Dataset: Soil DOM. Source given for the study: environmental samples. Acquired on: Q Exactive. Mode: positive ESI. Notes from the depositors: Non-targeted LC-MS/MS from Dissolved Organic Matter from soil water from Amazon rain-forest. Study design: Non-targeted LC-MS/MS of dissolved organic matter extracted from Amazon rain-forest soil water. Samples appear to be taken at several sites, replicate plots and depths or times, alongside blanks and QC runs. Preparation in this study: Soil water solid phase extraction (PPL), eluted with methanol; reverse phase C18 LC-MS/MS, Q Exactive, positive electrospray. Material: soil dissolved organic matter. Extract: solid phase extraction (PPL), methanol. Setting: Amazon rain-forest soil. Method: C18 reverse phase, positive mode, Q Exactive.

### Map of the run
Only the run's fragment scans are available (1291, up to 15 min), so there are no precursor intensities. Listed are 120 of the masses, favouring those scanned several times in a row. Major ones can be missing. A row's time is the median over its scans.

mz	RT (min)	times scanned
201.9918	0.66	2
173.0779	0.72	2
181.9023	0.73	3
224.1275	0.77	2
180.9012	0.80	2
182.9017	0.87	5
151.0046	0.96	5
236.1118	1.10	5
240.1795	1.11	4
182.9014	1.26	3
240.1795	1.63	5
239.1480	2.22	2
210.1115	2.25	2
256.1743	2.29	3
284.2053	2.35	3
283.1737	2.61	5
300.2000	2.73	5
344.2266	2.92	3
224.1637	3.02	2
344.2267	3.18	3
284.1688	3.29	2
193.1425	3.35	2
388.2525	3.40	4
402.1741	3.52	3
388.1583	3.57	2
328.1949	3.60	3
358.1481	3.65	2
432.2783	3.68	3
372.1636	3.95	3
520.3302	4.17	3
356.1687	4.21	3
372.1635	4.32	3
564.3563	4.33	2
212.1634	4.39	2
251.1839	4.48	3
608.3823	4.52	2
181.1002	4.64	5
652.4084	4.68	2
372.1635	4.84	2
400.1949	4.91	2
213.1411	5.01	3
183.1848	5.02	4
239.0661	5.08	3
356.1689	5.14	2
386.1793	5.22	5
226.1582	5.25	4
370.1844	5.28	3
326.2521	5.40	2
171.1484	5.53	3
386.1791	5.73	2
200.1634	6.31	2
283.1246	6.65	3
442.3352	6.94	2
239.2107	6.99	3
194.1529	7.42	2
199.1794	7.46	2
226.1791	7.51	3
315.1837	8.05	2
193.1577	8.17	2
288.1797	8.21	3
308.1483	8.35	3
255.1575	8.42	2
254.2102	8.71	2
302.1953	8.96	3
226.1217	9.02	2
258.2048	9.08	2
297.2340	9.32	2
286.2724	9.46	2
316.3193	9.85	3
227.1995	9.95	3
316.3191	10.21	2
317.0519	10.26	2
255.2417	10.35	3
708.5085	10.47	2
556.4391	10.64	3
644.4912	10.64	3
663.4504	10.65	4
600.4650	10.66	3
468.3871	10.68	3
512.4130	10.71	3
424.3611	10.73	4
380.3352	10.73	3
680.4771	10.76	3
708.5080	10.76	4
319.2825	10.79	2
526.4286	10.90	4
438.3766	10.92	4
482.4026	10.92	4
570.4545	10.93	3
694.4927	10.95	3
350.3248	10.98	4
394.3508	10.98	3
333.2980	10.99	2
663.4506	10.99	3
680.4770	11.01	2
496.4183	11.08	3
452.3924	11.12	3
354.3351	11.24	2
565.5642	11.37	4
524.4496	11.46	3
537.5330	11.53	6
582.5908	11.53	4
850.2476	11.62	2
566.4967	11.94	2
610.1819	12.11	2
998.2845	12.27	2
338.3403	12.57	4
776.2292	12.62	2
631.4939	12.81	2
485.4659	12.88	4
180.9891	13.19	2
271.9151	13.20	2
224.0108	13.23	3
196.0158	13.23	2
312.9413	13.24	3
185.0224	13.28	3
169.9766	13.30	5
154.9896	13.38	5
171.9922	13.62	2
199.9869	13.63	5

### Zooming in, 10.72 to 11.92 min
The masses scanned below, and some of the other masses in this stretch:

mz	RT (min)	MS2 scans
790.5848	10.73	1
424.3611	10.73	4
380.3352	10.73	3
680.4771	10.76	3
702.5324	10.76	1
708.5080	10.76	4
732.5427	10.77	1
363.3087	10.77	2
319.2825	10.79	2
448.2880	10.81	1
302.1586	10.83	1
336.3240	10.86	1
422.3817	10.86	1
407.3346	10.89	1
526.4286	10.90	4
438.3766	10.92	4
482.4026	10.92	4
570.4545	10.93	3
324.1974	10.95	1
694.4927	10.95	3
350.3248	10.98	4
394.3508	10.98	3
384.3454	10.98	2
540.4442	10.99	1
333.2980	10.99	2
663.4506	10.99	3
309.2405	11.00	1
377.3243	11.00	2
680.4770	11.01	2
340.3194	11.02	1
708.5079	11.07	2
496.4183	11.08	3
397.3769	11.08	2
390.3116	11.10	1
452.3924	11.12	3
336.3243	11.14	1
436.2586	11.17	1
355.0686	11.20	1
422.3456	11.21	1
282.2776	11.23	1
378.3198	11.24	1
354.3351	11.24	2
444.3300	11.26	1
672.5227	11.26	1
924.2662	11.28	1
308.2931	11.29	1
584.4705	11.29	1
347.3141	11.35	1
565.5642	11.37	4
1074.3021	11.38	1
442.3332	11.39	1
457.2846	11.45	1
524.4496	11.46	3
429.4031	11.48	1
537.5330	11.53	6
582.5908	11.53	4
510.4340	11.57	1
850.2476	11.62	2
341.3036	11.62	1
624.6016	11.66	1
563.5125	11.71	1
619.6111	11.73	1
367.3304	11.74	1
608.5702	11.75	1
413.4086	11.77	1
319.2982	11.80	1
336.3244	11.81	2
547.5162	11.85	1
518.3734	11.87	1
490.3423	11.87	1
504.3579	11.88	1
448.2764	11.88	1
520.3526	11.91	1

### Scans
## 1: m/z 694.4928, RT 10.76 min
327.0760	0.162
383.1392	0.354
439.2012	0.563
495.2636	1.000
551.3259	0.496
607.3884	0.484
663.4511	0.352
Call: Losses from the precursor: CH5N to 663.4511. Candidate ion formulas, none certain: C43H69NO4P+ 0.17.

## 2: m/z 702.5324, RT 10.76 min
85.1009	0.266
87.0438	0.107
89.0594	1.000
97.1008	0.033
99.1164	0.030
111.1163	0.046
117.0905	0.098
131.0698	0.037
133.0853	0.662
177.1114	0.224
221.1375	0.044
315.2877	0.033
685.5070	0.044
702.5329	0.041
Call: Likely formula C35H72O12 ([M+NH4]+, ion C35H76NO12+). Estimated probability 0.80.
Peaks: m/z 85.1009 C6H13+ | m/z 87.0438 C4H7O2+ | m/z 89.0594 C4H9O2+ | m/z 111.1163 C8H15+ | m/z 117.0905 C6H13O2+ | m/z 133.0853 C6H13O3+ | m/z 177.1114 C8H17O4+ | m/z 221.1375 C10H21O5+ | m/z 685.5070 C35H73O12+ (loss of NH3) | m/z 702.5329 C35H76NO12+ precursor
Possible structures for C35H72O12 [M+NH4]+ (probability): CCCCCCCCCCCCCOCCOCCOCCOCCOCCOCCOCCOCCOCCOCCOCCO (0.47) | CC(C)CCCCCCCCCCOCCOCCOCCOCCOCCOCCOCCOCCOCCOCCOCCO (0.04) | other (0.49)

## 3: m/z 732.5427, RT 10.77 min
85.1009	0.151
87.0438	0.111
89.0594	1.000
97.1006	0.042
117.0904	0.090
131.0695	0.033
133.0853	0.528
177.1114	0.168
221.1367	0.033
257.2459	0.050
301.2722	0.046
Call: Tentatively CCCCCCCCCCCCOCCOCCOCCOCCOCCOCCOCCOCCOCCOCCOCCOCCO or a related isomer (C36H74O13, [M+NH4]+). Estimated probability 0.55.
Peaks: m/z 85.1009 C6H13+ | m/z 87.0438 C4H7O2+ | m/z 89.0594 C4H9O2+ | m/z 97.1006 C7H13+ | m/z 117.0904 C6H13O2+ | m/z 133.0853 C6H13O3+ | m/z 177.1114 C8H17O4+ | m/z 257.2459 C16H33O2+ | m/z 301.2722 C18H37O3+

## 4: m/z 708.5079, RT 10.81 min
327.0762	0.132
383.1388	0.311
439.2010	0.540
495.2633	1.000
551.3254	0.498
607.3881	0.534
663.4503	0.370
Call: Losses from the precursor: C2H7N to 663.4503. Candidate ion formulas, none certain: C44H71NO4P+ 0.17.

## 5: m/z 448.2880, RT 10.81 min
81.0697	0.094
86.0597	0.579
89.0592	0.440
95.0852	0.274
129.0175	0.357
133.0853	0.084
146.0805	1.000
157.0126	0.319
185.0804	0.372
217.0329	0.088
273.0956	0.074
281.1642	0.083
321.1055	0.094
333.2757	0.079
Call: Ion formula probably C22H42NO8+. Estimated probability 0.58.
Peaks: m/z 81.0697 C6H9+ | m/z 86.0597 C4H8NO+ | m/z 89.0592 C4H9O2+ | m/z 95.0852 C7H11+ | m/z 129.0175 C5H5O4+ | m/z 133.0853 C6H13O3+ | m/z 146.0805 C6H12NO3+ | m/z 157.0126 C6H5O5+ | m/z 185.0804 C9H13O4+ | m/z 217.0329 C8H9O7+

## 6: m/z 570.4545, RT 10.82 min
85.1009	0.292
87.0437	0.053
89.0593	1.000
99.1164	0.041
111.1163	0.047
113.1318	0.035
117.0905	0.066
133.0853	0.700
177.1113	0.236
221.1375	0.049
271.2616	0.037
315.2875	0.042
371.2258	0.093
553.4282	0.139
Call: Likely formula C29H60O9 ([M+NH4]+, ion C29H64NO9+). Estimated probability 0.98. Likely class: Organooxygen compounds.
Peaks: m/z 85.1009 C6H13+ | m/z 87.0437 C4H7O2+ | m/z 89.0593 C4H9O2+ | m/z 99.1164 C7H15+ | m/z 111.1163 C8H15+ | m/z 117.0905 C6H13O2+ | m/z 133.0853 C6H13O3+ | m/z 177.1113 C8H17O4+ | m/z 221.1375 C10H21O5+ | m/z 371.2258 C16H35O9+ | m/z 553.4282 C29H61O9+ (loss of NH3)
Possible structures for C29H60O9 [M+NH4]+ (probability): CCCCCCCCCCCCCOCCOCCOCCOCCOCCOCCOCCOCCO (0.24) | CCCCCCCCCCCCOCCOCCOCCOCCOCCOCCOCCOCCOC (0.04) | CC(C)CCCCCCCCCCOCCOCCOCCOCCOCCOCCOCCOCCO (0.03) | other (0.69)

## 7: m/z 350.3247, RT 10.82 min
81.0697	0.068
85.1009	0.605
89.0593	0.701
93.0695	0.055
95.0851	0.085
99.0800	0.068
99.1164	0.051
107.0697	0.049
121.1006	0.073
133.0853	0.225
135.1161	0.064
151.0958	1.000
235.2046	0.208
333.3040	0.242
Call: Tentatively 2-[2-(2-tridecoxyethoxy)ethoxy]ethanol, CCCCCCCCCCCCCOCCOCCOCCO or a related isomer (C19H40O4, [M+NH4]+). Estimated probability 0.55. Likely class: Organooxygen compounds.
Peaks: m/z 81.0697 C6H9+ | m/z 85.1009 C6H13+ | m/z 93.0695 C7H9+ | m/z 95.0851 C7H11+ | m/z 99.0800 C6H11O+ | m/z 99.1164 C7H15+ | m/z 107.0697 C4H11O3+ | m/z 121.1006 C9H13+ | m/z 135.1161 C10H15+ | m/z 151.0958 C6H15O4+

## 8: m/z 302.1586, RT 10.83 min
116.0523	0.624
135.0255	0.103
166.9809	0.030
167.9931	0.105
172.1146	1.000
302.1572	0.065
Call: Candidate ion formulas, none certain: C15H28NOS2+ 0.25.

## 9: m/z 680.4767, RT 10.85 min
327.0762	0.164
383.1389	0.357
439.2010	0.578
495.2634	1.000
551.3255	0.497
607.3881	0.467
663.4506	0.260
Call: [M+NH4]+ of C42H63O4P, probably Tris(2,4-di-tert-butylphenyl)phosphate, CC(C)(C)c1ccc(OP(=O)(Oc2ccc(C(C)(C)C)cc2C(C)(C)C)Oc2ccc(C(C)(C)C)cc2C(C)(C)C)c(C(C)(C)C)c1. Estimated probability 0.74.
Peaks: m/z 327.0762 C18H16O4P+ | m/z 383.1389 C22H24O4P+ | m/z 439.2010 C26H32O4P+ | m/z 495.2634 C30H40O4P+ | m/z 551.3255 C34H48O4P+ | m/z 607.3881 C38H56O4P+ (loss of C4H11N) | m/z 663.4506 C42H64O4P+ (loss of NH3)
Possible structures for C42H63O4P [M+NH4]+ (probability): Tris(2,4-di-tert-butylphenyl)phosphate, CC(C)(C)c1ccc(OP(=O)(Oc2ccc(C(C)(C)C)cc2C(C)(C)C)Oc2ccc(C(C)(C)C)cc2C(C)(C)C)c(C(C)(C)C)c1 (0.74) | other (0.26)

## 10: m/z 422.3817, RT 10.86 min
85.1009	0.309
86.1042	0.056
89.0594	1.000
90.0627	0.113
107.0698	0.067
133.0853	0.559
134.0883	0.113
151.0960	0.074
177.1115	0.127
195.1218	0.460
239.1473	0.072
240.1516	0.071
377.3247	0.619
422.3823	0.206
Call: Likely formula C23H48O5 ([M+NH4]+, ion C23H52NO5+). Estimated probability 0.96. Likely class: Organooxygen compounds.
Peaks: m/z 85.1009 C6H13+ | m/z 107.0698 C4H11O3+ | m/z 151.0960 C6H15O4+ | m/z 195.1218 C8H19O5+ | m/z 377.3247 C21H45O5+ (loss of C2H7N) | m/z 422.3823 C23H52NO5+ precursor
Possible structures for C23H48O5 [M+NH4]+ (probability): 2-[2-[2-(2-pentadecoxyethoxy)ethoxy]ethoxy]ethanol, CCCCCCCCCCCCCCCOCCOCCOCCOCCO (0.45) | CCCCCCCCCCCC(C)CCOCCOCCOCCOCCO (in silico) (0.03) | other (0.52)

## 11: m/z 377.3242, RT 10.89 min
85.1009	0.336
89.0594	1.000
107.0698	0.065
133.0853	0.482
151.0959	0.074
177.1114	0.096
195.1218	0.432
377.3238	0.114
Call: The ion is C21H45O5+. Estimated probability 1.00.
Peaks: m/z 85.1009 C6H13+ | m/z 107.0698 C4H11O3+ | m/z 151.0959 C6H15O4+ | m/z 195.1218 C8H19O5+ | m/z 377.3238 C21H45O5+ precursor

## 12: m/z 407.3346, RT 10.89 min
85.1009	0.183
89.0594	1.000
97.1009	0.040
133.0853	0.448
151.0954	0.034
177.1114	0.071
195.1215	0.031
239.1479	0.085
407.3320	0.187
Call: [M+H]+ of C22H46O6. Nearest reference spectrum Laureth-5, CCCCCCCCCCCCOCCOCCOCCOCCOCCO; the fit is partial, so an isomer is as likely. The spectrum does not place double bonds or branches.
Peaks: m/z 85.1009 C6H13+ | m/z 97.1009 C7H13+ | m/z 151.0954 C6H15O4+ | m/z 195.1215 C8H19O5+ | m/z 239.1479 C10H23O6+ | m/z 407.3320 C22H47O6+ precursor

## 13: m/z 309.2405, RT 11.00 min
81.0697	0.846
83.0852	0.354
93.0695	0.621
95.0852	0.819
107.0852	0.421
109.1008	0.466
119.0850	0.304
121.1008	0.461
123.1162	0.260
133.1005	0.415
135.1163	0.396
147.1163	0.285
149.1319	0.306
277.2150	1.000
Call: The ion is C19H33O3+. Estimated probability 1.00.
Peaks: m/z 81.0697 C6H9+ | m/z 83.0852 C6H11+ | m/z 93.0695 C7H9+ | m/z 95.0852 C7H11+ | m/z 107.0852 C8H11+ | m/z 109.1008 C8H13+ | m/z 119.0850 C9H11+ | m/z 121.1008 C9H13+ | m/z 123.1162 C9H15+ | m/z 133.1005 C10H13+ | m/z 135.1163 C10H15+ | m/z 147.1163 C11H15+ | m/z 149.1319 C11H17+ | m/z 277.2150 C18H29O2+ (loss of CH4O)

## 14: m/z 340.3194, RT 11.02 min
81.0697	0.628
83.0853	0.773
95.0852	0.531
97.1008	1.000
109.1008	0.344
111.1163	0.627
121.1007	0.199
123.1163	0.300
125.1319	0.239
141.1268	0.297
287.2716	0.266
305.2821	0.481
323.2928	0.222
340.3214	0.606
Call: The ion is C21H42NO2+. Estimated probability 0.99.
Peaks: m/z 81.0697 C6H9+ | m/z 83.0853 C6H11+ | m/z 95.0852 C7H11+ | m/z 97.1008 C7H13+ | m/z 109.1008 C8H13+ | m/z 111.1163 C8H15+ | m/z 121.1007 C9H13+ | m/z 123.1163 C9H15+ | m/z 125.1319 C9H17+ | m/z 141.1268 C9H17O+ | m/z 287.2716 C21H35+ (loss of 2 H2O + NH3) | m/z 305.2821 C21H37O+ (loss of H2O + NH3) | m/z 323.2928 C21H39O2+ (loss of NH3) | m/z 340.3214 C21H42NO2+ precursor

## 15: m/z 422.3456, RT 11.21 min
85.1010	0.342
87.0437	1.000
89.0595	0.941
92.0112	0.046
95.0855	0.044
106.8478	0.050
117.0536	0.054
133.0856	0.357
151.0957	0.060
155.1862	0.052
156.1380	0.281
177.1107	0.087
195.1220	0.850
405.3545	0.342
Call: The ion is C22H48NO6+. Estimated probability 0.98.
Peaks: m/z 85.1010 C6H13+ | m/z 87.0437 C4H7O2+ | m/z 95.0855 C7H11+ | m/z 117.0536 C5H9O3+ | m/z 151.0957 C6H15O4+ | m/z 156.1380 C9H18NO+ | m/z 195.1220 C8H19O5+

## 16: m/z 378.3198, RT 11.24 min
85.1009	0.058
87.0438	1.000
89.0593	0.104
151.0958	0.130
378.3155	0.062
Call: Likely formula C20H40O5 ([M+NH4]+, ion C20H44NO5+). Estimated probability 0.93.
Peaks: m/z 85.1009 C6H13+ | m/z 87.0438 C4H7O2+ | m/z 151.0958 C6H15O4+ | m/z 378.3155 C20H44NO5+ precursor
Possible structures for C20H40O5 [M+NH4]+ (probability): 2-[2-(2-dodecoxyethoxy)ethoxy]ethyl acetate, CCCCCCCCCCCCOCCOCCOCCOC(C)=O (0.07) | methyl 3-[2-(2-dodecoxyethoxy)ethoxy]propanoate, CCCCCCCCCCCCOCCOCCOCCC(=O)OC (0.04) | other (0.89)

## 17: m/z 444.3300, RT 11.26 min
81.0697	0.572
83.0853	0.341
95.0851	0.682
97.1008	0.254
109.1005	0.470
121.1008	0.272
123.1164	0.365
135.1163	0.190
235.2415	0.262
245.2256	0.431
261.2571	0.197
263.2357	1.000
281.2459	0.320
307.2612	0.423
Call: Likely formula C24H42O6 ([M+NH4]+, ion C24H46NO6+). Estimated probability 0.99.
Peaks: m/z 81.0697 C6H9+ | m/z 83.0853 C6H11+ | m/z 95.0851 C7H11+ | m/z 97.1008 C7H13+ | m/z 109.1005 C8H13+ | m/z 121.1008 C9H13+ | m/z 123.1164 C9H15+ | m/z 135.1163 C10H15+ | m/z 235.2415 C17H31+ | m/z 261.2571 C19H33+ | m/z 263.2357 C18H31O+ | m/z 281.2459 C18H33O2+ | m/z 307.2612 C20H35O2+

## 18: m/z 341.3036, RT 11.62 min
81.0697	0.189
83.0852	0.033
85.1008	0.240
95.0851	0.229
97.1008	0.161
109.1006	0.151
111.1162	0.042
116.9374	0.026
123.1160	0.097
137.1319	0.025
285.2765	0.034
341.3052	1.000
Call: The ion is C21H41O3+. Estimated probability 1.00.
Peaks: m/z 81.0697 C6H9+ | m/z 83.0852 C6H11+ | m/z 85.1008 C6H13+ | m/z 95.0851 C7H11+ | m/z 97.1008 C7H13+ | m/z 109.1006 C8H13+ | m/z 111.1162 C8H15+ | m/z 123.1160 C9H15+ | m/z 137.1319 C10H17+ | m/z 341.3052 C21H41O3+ precursor

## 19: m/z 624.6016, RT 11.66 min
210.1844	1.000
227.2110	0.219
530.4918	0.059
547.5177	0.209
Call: Candidate ion formulas, none certain: C38H78N3O3+ 0.17.

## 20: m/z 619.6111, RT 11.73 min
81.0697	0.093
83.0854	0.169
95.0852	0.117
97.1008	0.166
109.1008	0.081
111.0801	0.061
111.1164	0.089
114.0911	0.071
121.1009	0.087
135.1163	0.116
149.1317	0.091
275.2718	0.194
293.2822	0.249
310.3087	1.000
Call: Ion formula probably C40H79N2O2+. Estimated probability 0.80.
Peaks: m/z 81.0697 C6H9+ | m/z 83.0854 C6H11+ | m/z 95.0852 C7H11+ | m/z 97.1008 C7H13+ | m/z 109.1008 C8H13+ | m/z 111.0801 C7H11O+ | m/z 111.1164 C8H15+ | m/z 114.0911 C6H12NO+ | m/z 121.1009 C9H13+ | m/z 135.1163 C10H15+ | m/z 149.1317 C11H17+ | m/z 275.2718 C20H35+ | m/z 293.2822 C20H37O+ | m/z 310.3087 C20H40NO+

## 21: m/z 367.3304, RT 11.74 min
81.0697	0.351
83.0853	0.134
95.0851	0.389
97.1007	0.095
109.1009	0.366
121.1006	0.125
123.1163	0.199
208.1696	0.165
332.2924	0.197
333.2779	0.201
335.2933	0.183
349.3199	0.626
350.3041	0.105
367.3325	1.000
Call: The ion is C22H43N2O2+. Estimated probability 0.99.
Peaks: m/z 81.0697 C6H9+ | m/z 83.0853 C6H11+ | m/z 95.0851 C7H11+ | m/z 97.1007 C7H13+ | m/z 109.1009 C8H13+ | m/z 121.1006 C9H13+ | m/z 123.1163 C9H15+ | m/z 208.1696 C13H22NO+ | m/z 349.3199 C22H41N2O+ (loss of H2O) | m/z 350.3041 C22H40NO2+ (loss of NH3) | m/z 367.3325 C22H43N2O2+ precursor

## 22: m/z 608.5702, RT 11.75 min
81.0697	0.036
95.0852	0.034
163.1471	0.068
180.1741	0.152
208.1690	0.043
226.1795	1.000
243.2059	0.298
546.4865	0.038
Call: Candidate ion formulas, none certain: C37H74N3O3+ 0.67. The first would be C37H73N3O3 as [M+H]+. If C37H74N3O3+: assigned product ions: 243.2059 C13H27N2O2+, 226.1795 C13H24NO2+, 208.1690 C13H22NO+, 180.1741 C12H22N+, 163.1471 C12H19+.

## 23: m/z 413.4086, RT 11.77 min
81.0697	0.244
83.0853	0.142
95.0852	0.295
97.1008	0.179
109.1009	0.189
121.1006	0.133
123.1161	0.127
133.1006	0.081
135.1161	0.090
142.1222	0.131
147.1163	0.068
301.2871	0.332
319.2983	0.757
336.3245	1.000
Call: Fragments with one fitting formula: 147.1163 C11H15+, 142.1222 C8H16NO+, 135.1161 C10H15+, 133.1006 C10H13+, 123.1161 C9H15+, 121.1006 C9H13+, 109.1009 C8H13+, 97.1008 C7H13+, 95.0852 C7H11+, 83.0853 C6H11+, 81.0697 C6H9+. Candidate ion formulas, none certain: C25H53N2O2+ 0.29.

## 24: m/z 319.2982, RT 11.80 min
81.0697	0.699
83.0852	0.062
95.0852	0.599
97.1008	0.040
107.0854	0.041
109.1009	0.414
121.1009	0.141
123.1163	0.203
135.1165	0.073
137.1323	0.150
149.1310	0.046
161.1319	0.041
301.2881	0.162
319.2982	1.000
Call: The ion is C22H39O+. Estimated probability 1.00.
Peaks: m/z 81.0697 C6H9+ | m/z 83.0852 C6H11+ | m/z 95.0852 C7H11+ | m/z 97.1008 C7H13+ | m/z 107.0854 C8H11+ | m/z 109.1009 C8H13+ | m/z 121.1009 C9H13+ | m/z 123.1163 C9H15+ | m/z 135.1165 C10H15+ | m/z 137.1323 C10H17+ | m/z 149.1310 C11H17+ | m/z 161.1319 C12H17+ | m/z 301.2881 C22H37+ (loss of H2O) | m/z 319.2982 C22H39O+ precursor

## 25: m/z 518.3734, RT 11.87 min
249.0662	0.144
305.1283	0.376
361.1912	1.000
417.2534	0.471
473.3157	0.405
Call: Losses from the precursor: C2H7N to 473.3157. Candidate ion formulas, none certain: C31H53NO3P+ 0.25.

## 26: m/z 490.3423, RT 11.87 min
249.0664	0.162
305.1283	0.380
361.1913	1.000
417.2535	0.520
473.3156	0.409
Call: Ion formula probably C29H49NO3P+. Estimated probability 0.78.
Peaks: m/z 249.0664 C13H14O3P+ | m/z 305.1283 C17H22O3P+ | m/z 361.1913 C21H30O3P+ | m/z 417.2535 C25H38O3P+ (loss of C4H11N) | m/z 473.3156 C29H46O3P+ (loss of NH3)

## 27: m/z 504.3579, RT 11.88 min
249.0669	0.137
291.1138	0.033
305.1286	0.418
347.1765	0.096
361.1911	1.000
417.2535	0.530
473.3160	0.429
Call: Losses from the precursor: CH5N to 473.3160. Candidate ion formulas, none certain: C30H51NO3P+ 0.21.

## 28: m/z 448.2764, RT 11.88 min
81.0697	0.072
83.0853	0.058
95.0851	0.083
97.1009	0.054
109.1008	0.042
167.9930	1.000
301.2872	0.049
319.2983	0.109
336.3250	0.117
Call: Fragments with one fitting formula: 97.1009 C7H13+, 95.0851 C7H11+, 83.0853 C6H11+, 81.0697 C6H9+.

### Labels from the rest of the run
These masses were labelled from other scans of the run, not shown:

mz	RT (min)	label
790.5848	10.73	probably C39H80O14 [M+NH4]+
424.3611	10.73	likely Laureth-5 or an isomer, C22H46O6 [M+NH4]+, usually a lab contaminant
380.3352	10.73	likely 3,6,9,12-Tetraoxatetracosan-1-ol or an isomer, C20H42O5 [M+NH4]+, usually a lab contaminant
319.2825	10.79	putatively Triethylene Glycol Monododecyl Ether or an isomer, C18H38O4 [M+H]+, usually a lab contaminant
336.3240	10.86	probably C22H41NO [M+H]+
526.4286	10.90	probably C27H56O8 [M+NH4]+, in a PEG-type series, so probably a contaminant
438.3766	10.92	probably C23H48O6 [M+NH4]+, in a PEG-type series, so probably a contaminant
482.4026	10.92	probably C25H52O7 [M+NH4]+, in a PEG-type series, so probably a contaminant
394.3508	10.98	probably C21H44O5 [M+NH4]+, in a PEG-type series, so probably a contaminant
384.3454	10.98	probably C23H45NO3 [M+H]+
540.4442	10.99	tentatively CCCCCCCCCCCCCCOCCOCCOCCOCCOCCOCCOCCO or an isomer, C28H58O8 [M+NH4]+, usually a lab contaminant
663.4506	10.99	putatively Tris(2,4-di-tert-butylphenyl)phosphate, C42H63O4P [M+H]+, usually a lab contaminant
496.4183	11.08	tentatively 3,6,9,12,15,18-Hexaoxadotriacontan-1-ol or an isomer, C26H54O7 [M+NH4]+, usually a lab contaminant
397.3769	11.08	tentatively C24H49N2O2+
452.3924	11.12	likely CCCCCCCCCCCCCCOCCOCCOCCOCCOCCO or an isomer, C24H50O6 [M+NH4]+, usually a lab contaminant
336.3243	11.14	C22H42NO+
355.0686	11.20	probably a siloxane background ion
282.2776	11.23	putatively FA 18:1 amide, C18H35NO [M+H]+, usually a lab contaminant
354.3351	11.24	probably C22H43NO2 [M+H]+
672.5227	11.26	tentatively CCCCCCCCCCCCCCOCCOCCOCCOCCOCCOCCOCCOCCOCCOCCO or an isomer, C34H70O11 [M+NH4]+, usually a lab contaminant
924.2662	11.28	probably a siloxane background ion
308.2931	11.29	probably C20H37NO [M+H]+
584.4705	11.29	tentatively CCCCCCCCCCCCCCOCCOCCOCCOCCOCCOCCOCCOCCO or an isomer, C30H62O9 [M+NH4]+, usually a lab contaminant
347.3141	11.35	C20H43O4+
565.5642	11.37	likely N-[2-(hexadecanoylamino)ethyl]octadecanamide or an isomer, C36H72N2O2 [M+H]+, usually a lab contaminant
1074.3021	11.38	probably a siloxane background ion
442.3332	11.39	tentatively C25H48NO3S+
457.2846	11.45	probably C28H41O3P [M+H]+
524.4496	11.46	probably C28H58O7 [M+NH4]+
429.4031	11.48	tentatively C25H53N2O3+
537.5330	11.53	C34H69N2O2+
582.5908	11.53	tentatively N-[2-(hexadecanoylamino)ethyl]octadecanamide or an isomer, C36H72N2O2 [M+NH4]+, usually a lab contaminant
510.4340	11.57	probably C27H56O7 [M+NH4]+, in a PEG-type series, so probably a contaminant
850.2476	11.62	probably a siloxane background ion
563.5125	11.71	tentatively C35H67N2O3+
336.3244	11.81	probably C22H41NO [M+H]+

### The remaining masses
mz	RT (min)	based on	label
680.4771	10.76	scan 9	likely Tris(2,4-di-tert-butylphenyl)phosphate, C42H63O4P [M+NH4]+, usually a lab contaminant
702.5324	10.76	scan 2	probably C35H72O12 [M+NH4]+
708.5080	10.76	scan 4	unlabelled
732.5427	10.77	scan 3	tentatively CCCCCCCCCCCCOCCOCCOCCOCCOCCOCCOCCOCCOCCOCCOCCOCCO or an isomer, C36H74O13 [M+NH4]+, usually a lab contaminant
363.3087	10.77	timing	probably [M+H]+ of the molecule that gives 380.3352 (likely 3,6,9,12-Tetraoxatetracosan-1-ol or an isomer), usually a lab contaminant
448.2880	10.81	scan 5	tentatively C22H42NO8+
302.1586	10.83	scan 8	unlabelled
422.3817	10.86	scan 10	probably C23H48O5 [M+NH4]+
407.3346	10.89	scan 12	tentatively Laureth-5 or an isomer, C22H46O6 [M+H]+, usually a lab contaminant
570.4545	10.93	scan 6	probably C29H60O9 [M+NH4]+, in a PEG-type series, so probably a contaminant
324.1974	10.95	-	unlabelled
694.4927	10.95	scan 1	unlabelled
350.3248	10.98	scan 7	tentatively 2-[2-(2-tridecoxyethoxy)ethoxy]ethanol or an isomer, C19H40O4 [M+NH4]+, usually a lab contaminant
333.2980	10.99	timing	probably [M+H]+ of the molecule that gives 350.3248 (tentatively 2-[2-(2-tridecoxyethoxy)ethoxy]ethanol or an isomer), usually a lab contaminant
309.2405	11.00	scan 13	C19H33O3+
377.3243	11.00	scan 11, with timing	probably [M+H]+ of the molecule that gives 394.3508 (C21H44O5), in a PEG-type series, so probably a contaminant
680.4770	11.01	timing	probably [M+NH4]+ of the molecule that gives 663.4506 (putatively Tris(2,4-di-tert-butylphenyl)phosphate), usually a lab contaminant
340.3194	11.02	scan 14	C21H42NO2+
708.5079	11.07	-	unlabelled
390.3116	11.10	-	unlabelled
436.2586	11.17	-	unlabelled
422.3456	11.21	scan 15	C22H48NO6+
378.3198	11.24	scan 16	probably C20H40O5 [M+NH4]+
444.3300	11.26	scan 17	probably C24H42O6 [M+NH4]+
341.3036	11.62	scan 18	C21H41O3+
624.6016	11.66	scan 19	unlabelled
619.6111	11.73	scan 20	tentatively C40H79N2O2+
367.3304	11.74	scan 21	C22H43N2O2+
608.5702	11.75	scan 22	unlabelled
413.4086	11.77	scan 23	unlabelled
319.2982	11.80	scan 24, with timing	probably [M+H-NH3]+ of the molecule that gives 336.3244 (C22H41NO)
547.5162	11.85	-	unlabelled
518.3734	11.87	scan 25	unlabelled
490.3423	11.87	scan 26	tentatively C29H49NO3P+
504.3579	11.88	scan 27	unlabelled
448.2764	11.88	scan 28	unlabelled
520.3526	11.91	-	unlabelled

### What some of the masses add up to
- At 10.73 min, 2 masses probably come from one molecule, likely 3,6,9,12-Tetraoxatetracosan-1-ol or an isomer (C20H42O5), usually a lab contaminant: 380.3352 [M+NH4]+ and 363.3087 [M+H]+.
- At 10.98 min, 2 masses probably come from one molecule, tentatively 2-[2-(2-tridecoxyethoxy)ethoxy]ethanol or an isomer (C19H40O4), usually a lab contaminant: 350.3248 [M+NH4]+ and 333.2980 [M+H]+.
- At 10.98 min, 2 masses probably come from one molecule, C21H44O5, in a PEG-type series, so probably a contaminant: 394.3508 [M+NH4]+ and 377.3243 [M+H]+.
- At 10.99 min, 2 masses probably come from one molecule, putatively Tris(2,4-di-tert-butylphenyl)phosphate (C42H63O4P), usually a lab contaminant: 663.4506 [M+H]+ and 680.4770 [M+NH4]+.
- At 11.81 min, 2 masses probably come from one molecule, C22H41NO: 336.3244 [M+H]+ and 319.2982 [M+H-NH3]+.